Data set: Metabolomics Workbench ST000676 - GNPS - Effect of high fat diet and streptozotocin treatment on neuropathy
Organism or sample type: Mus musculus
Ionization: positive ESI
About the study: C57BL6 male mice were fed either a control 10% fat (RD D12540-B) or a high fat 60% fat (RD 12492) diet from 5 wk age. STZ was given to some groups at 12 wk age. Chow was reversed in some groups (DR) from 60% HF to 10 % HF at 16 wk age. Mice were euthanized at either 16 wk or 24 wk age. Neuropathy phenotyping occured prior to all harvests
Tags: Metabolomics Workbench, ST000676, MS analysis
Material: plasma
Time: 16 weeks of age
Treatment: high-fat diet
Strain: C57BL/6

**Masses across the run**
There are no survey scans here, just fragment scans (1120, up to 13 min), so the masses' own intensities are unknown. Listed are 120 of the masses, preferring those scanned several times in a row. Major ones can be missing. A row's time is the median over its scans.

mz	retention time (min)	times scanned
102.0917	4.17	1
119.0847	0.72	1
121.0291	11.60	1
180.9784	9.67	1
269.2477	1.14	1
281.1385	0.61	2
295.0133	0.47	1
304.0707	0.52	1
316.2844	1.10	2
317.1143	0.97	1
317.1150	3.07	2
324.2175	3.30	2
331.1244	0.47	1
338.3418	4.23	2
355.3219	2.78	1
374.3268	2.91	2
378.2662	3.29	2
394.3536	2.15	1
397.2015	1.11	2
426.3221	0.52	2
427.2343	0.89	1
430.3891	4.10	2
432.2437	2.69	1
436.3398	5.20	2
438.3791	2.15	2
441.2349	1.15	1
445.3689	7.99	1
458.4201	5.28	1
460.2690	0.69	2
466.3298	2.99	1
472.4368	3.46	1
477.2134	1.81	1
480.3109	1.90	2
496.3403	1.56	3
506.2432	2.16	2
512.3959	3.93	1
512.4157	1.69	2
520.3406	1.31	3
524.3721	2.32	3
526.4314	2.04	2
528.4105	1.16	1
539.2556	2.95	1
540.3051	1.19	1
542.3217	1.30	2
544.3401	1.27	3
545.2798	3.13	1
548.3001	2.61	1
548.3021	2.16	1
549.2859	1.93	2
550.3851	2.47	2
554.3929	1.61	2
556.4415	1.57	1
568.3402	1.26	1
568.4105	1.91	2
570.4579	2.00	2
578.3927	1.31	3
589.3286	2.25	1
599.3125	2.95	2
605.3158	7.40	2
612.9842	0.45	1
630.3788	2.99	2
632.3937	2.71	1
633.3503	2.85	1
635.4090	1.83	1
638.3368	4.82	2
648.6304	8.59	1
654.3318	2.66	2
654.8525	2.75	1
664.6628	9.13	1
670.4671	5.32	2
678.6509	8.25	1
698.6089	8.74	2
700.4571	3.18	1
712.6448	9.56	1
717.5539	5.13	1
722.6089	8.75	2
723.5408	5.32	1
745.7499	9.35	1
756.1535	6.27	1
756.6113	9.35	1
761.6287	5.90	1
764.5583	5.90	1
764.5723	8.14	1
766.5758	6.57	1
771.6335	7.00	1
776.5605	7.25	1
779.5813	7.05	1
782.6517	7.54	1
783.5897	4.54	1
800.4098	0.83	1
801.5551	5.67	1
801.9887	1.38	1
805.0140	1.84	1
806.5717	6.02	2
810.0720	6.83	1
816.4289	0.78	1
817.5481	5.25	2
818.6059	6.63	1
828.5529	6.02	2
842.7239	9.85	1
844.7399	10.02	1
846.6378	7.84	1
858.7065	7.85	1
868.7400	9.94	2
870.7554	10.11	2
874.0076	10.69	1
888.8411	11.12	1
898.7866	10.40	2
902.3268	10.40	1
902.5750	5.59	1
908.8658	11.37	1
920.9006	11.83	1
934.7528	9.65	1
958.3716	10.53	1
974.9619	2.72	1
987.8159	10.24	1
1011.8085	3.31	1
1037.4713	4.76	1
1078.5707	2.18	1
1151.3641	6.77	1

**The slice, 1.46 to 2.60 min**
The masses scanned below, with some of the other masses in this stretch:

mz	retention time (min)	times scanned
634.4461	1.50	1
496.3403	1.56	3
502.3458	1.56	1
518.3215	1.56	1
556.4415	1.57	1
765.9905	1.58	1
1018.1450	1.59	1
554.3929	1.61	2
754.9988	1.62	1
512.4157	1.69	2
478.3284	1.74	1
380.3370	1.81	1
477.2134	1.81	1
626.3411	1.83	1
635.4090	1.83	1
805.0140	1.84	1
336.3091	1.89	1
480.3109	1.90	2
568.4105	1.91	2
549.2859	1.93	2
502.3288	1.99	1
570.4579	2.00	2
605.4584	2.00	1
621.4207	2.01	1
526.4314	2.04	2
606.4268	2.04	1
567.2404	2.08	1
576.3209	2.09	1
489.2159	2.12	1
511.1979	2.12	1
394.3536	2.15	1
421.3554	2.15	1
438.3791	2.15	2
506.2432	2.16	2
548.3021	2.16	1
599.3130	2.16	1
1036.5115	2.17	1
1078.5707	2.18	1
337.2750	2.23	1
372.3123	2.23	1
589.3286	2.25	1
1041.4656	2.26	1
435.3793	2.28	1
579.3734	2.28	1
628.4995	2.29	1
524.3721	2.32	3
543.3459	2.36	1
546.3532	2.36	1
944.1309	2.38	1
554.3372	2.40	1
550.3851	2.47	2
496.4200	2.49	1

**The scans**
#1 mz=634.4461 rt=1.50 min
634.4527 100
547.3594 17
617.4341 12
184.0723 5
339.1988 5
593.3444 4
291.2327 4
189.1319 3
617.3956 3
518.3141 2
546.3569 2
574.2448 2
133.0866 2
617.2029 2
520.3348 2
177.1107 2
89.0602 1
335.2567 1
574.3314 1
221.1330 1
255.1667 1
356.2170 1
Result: By mass alone: 133.0866 C6H13O3+, 89.0602 C4H9O2+.

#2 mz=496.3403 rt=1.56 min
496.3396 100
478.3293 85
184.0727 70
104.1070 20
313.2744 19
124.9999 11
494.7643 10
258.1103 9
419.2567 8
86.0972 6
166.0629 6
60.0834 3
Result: Fragments are those of a lysophosphatidylcholine. Mass fits LPC 16:0, C24H50NO7P, as [M+H]+. Branching and the place of the chain on the backbone are not determined.
Annotated peaks: 496.3396 = C24H51NO7P+ precursor | 478.3293 = C24H49NO6P+ | 419.2567 = C21H40O6P+ | 313.2744 = C19H37O3+ | 258.1103 = C8H21NO6P+ | 184.0727 = C5H15NO4P+ | 166.0629 = C5H13NO3P+ | 124.9999 = C2H6O4P+ | 104.1070 = C5H14NO+ | 86.0972 = C5H12N+

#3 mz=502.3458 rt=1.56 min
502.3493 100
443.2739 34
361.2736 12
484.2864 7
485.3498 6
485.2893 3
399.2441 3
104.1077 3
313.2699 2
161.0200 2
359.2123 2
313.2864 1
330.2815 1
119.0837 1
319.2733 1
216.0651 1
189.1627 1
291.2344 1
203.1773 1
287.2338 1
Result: Precursor loses C3H9N to 443.2739. By mass alone: 104.1077 C5H14NO+.

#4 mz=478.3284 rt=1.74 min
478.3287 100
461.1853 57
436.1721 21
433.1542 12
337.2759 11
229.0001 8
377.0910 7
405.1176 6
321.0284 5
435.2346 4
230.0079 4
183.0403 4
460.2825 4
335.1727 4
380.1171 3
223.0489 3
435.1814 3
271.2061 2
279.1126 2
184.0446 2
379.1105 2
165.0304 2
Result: Best ion formula, uncertain: C24H49NO6P+. This scan alone may not settle the call.

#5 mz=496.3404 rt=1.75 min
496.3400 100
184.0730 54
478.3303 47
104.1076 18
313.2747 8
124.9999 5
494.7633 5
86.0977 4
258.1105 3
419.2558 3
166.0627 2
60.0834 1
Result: Lipid: LPC 16:0 (C24H50NO7P, [M+H]+).
Annotated peaks: 496.3400 = C24H51NO7P+ precursor | 478.3303 = C24H49NO6P+ | 419.2558 = C21H40O6P+ | 313.2747 = C19H37O3+ | 258.1105 = C8H21NO6P+ | 184.0730 = C5H15NO4P+ | 166.0627 = C5H13NO3P+ | 124.9999 = C2H6O4P+ | 104.1076 = C5H14NO+

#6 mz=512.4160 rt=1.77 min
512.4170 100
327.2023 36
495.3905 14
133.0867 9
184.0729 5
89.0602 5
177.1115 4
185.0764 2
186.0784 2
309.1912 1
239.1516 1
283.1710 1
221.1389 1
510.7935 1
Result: C26H58NO8+; most likely C26H54O8 as [M+NH4]+. No structure assigned. Likely class: Organooxygen compounds.
Annotated peaks: 512.4170 = C26H58NO8+ precursor | 495.3905 = C26H55O8+ | 327.2023 = C14H31O8+ | 177.1115 = C8H17O4+ | 133.0867 = C6H13O3+ | 89.0602 = C4H9O2+
Candidates for C26H54O8 [M+NH4]+, with the chance of each: Dodecylheptaglycol, CCCCCCCCCCCCOCCOCCOCCOCCOCCOCCOCCO: 18% | CCCCCCCCCCC(C)OCCOCCOCCOCCOCCOCCOCCO (in silico): 7% | CCCCCCCC(CCCC)OCCOCCOCCOCCOCCOCCOCCO: 6% | something else: 69%

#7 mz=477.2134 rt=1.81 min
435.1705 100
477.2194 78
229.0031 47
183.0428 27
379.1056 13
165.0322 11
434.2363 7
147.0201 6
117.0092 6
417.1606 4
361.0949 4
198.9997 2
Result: Best ion formula, uncertain: C22H39O7P2+. Likely class: Benzene and substituted derivatives.
Annotated peaks: 477.2194 = C22H39O7P2+ precursor | 435.1705 = C19H33O7P2+ | 417.1606 = C19H31O6P2+ | 379.1056 = C15H25O7P2+ | 361.0949 = C15H23O6P2+ | 229.0031 = C5H11O6P2+ | 165.0322 = C5H10O4P+ | 147.0201 = C5H8O3P+

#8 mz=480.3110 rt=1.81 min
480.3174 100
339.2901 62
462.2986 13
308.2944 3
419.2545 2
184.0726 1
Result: Level 3: LPE 18:1 | C23H46NO7P | [M+H]+.
Annotated peaks: 462.2986 = C23H45NO6P+ | 339.2901 = C21H39O3+ | 308.2944 = C20H38NO+

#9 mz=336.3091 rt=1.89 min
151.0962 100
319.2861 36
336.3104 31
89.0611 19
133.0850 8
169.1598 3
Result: Tentatively Triethylene Glycol Monododecyl Ether, CCCCCCCCCCCCOCCOCCOCCO or a related isomer (C18H38O4, [M+NH4]+). Likely class: Organooxygen compounds.
Annotated peaks: 336.3104 = C18H42NO4+ precursor | 319.2861 = C18H39O4+ | 151.0962 = C6H15O4+

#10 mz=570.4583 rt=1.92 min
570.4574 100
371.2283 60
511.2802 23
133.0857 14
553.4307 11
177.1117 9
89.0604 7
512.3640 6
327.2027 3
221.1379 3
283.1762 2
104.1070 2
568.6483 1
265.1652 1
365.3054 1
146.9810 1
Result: C29H64NO9+; most likely C29H60O9 as [M+NH4]+. No structure assigned. Likely class: Organooxygen compounds.
Annotated peaks: 570.4574 = C29H64NO9+ precursor | 553.4307 = C29H61O9+ | 371.2283 = C16H35O9+ | 327.2027 = C14H31O8+ | 221.1379 = C10H21O5+ | 177.1117 = C8H17O4+ | 133.0857 = C6H13O3+ | 89.0604 = C4H9O2+
Candidates for C29H60O9 [M+NH4]+, with the chance of each: CCCCCCCCCCCC(C)OCCOCCOCCOCCOCCOCCOCCOCCO: 23% | CCCCCCCCCCCCCOCCOCCOCCOCCOCCOCCOCCOCCO: 6% | CCCCCCC(CCCCCC)OCCOCCOCCOCCOCCOCCOCCOCCO (in silico): 3% | something else: 68%

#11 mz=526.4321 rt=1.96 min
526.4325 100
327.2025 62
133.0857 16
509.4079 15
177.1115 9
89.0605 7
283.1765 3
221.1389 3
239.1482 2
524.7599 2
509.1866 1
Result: C27H60NO8+; most likely C27H56O8 as [M+NH4]+. No structure assigned. Likely class: Organooxygen compounds.
Annotated peaks: 526.4325 = C27H60NO8+ precursor | 509.4079 = C27H57O8+ | 327.2025 = C14H31O8+ | 283.1765 = C12H27O7+

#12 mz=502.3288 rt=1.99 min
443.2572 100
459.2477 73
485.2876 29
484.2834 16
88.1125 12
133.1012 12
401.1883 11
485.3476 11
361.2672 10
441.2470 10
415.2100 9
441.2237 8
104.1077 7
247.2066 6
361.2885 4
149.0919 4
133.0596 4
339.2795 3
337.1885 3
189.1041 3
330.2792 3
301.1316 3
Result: Best ion formula, uncertain: C24H50NNaO6P+. Another ion of the same compound would help confirm this.

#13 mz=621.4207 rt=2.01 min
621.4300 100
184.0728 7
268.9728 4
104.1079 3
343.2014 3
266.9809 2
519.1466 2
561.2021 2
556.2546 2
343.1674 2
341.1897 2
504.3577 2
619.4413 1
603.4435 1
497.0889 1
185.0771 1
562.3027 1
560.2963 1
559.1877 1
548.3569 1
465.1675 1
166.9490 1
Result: By mass alone: 104.1079 C5H14NO+. Possible markers: 104.1079 (choline).

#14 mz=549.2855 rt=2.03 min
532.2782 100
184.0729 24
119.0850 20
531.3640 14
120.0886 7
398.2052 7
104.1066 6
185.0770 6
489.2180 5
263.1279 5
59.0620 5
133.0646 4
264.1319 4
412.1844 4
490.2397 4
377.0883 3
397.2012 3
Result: By mass alone: 119.0850 C9H11+, 104.1066 C5H14NO+.

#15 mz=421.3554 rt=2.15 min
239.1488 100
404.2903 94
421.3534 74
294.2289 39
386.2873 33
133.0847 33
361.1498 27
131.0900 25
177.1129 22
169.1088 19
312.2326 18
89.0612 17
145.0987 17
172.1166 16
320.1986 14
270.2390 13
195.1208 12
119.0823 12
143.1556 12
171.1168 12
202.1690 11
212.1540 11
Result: Best ion formula, uncertain: C23H49O6+. This scan alone may not settle the call.

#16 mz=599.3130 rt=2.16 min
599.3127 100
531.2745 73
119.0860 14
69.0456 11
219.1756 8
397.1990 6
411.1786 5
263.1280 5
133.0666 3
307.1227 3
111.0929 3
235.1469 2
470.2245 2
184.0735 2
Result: By mass alone: 119.0860 C9H11+, 69.0456 C3H5N2+.

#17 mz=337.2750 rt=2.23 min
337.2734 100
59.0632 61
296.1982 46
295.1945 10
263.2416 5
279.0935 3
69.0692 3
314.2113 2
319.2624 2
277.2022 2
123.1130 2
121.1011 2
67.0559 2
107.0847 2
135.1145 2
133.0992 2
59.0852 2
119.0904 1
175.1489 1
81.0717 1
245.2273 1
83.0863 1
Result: Best ion formula, uncertain: C21H37O3+.

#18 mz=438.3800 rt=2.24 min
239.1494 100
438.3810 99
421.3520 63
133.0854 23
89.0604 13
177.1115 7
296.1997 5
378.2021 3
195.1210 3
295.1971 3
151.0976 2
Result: C23H52NO6+; most likely C23H48O6 as [M+NH4]+. No structure assigned. Likely class: Organooxygen compounds.
Annotated peaks: 438.3810 = C23H52NO6+ precursor | 421.3520 = C23H49O6+ | 239.1494 = C10H23O6+
Candidates for C23H48O6 [M+NH4]+, with the chance of each: 2-[2-[2-[2-(2-tridecoxyethoxy)ethoxy]ethoxy]ethoxy]ethanol, CCCCCCCCCCCCCOCCOCCOCCOCCOCCO: 20% | CCCCCCCCCCCC(C)OCCOCCOCCOCCOCCO (in silico): 8% | CC(C)CC(C)CCCC(C)CCOCCOCCOCCOCCOCCO: 3% | something else: 69%

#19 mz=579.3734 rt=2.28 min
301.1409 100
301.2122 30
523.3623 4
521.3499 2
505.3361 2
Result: Not annotated.

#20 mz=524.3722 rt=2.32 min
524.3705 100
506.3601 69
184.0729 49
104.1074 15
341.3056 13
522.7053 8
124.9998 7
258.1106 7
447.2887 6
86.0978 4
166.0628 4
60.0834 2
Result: [M+H]+ of LPC 18:0, C26H54NO7P (rule-based lipid annotation).
Annotated peaks: 524.3705 = C26H55NO7P+ precursor | 506.3601 = C26H53NO6P+ | 447.2887 = C23H44O6P+ | 341.3056 = C21H41O3+ | 184.0729 = C5H15NO4P+ | 166.0628 = C5H13NO3P+ | 124.9998 = C2H6O4P+ | 104.1074 = C5H14NO+

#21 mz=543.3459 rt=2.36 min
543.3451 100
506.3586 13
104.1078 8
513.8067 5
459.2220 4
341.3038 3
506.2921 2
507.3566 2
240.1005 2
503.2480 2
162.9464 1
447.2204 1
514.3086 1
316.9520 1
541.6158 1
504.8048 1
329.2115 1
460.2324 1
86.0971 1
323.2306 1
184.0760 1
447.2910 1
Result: By mass alone: 104.1078 C5H14NO+, 86.0971 C5H12N+. Possible markers: 104.1078 (choline).

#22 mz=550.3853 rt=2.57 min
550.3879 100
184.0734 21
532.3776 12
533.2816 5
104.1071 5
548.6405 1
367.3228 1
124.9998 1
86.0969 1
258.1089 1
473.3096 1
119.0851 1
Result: Fragments are those of a lysophosphatidylcholine. Mass fits LPC 20:1, C28H56NO7P, as [M+H]+.
Annotated peaks: 550.3879 = C28H57NO7P+ precursor | 532.3776 = C28H55NO6P+ | 184.0734 = C5H15NO4P+ | 104.1071 = C5H14NO+

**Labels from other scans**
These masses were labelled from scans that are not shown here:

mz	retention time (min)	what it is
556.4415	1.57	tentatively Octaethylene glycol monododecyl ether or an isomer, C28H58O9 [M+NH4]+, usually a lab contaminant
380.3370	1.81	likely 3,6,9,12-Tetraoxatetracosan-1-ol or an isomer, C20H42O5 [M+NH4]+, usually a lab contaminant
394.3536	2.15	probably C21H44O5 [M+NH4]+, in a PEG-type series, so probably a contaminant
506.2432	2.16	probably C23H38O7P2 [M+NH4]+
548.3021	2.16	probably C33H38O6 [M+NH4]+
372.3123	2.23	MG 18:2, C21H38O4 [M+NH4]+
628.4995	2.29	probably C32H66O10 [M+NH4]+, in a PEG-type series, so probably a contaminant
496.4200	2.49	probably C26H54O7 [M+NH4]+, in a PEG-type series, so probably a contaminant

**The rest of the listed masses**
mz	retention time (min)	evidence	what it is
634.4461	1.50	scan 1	unassigned
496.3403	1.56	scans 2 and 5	LPC 16:0, C24H50NO7P [M+H]+
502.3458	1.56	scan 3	unassigned
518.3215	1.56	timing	probably [M+Na]+ of the molecule that gives 496.3403 (LPC 16:0)
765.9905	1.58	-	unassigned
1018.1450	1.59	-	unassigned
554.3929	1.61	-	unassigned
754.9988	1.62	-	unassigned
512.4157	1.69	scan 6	probably C26H54O8 [M+NH4]+, in a PEG-type series, so probably a contaminant
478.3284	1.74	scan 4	tentatively C24H49NO6P+
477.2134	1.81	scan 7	tentatively C22H39O7P2+
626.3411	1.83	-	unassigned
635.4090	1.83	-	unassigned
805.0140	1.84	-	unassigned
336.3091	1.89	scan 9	tentatively Triethylene Glycol Monododecyl Ether or an isomer, C18H38O4 [M+NH4]+, usually a lab contaminant
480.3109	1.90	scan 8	LPE 18:1, C23H46NO7P [M+H]+
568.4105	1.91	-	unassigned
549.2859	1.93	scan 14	unassigned
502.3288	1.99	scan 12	tentatively C24H50NNaO6P+
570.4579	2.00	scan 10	probably C29H60O9 [M+NH4]+, in a PEG-type series, so probably a contaminant
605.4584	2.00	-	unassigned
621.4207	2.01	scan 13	unassigned
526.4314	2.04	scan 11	probably C27H56O8 [M+NH4]+, in a PEG-type series, so probably a contaminant
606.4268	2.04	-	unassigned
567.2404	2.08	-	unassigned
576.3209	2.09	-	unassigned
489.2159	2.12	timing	probably [M+H]+ of the molecule that gives 506.2432 (C23H38O7P2)
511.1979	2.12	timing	probably [M+Na]+ of the molecule that gives 506.2432 (C23H38O7P2)
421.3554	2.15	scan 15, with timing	probably [M+H]+ of the molecule that gives 438.3791 (C23H48O6), in a PEG-type series, so probably a contaminant
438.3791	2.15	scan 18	probably C23H48O6 [M+NH4]+, in a PEG-type series, so probably a contaminant
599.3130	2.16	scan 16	unassigned
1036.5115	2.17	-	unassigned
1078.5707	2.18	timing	probably [2M+NH4]+ of the molecule that gives 548.3021 (C33H38O6)
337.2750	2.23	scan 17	tentatively C21H37O3+
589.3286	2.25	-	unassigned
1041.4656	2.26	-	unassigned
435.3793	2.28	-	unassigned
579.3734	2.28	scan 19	unassigned
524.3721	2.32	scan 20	LPC 18:0, C26H54NO7P [M+H]+
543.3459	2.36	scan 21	unassigned
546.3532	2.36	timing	probably [M+Na]+ of the molecule that gives 524.3721 (LPC 18:0)
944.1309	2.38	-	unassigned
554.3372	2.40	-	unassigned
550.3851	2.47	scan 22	LPC 20:1, C28H56NO7P [M+H]+

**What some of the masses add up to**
- At 1.56 min, 2 masses probably come from one molecule, LPC 16:0 (C24H50NO7P): 496.3403 [M+H]+ and 518.3215 [M+Na]+.
- At 2.15 min, 2 masses probably come from one molecule, C23H48O6, in a PEG-type series, so probably a contaminant: 438.3791 [M+NH4]+ and 421.3554 [M+H]+.
- At 2.16 min, 3 masses probably come from one molecule, C23H38O7P2: 506.2432 [M+NH4]+, 489.2159 [M+H]+ and 511.1979 [M+Na]+.
- At 2.16 min, 2 masses probably come from one molecule, C33H38O6: 548.3021 [M+NH4]+ and 1078.5707 [2M+NH4]+.
- At 2.32 min, 2 masses probably come from one molecule, LPC 18:0 (C26H54NO7P): 524.3721 [M+H]+ and 546.3532 [M+Na]+.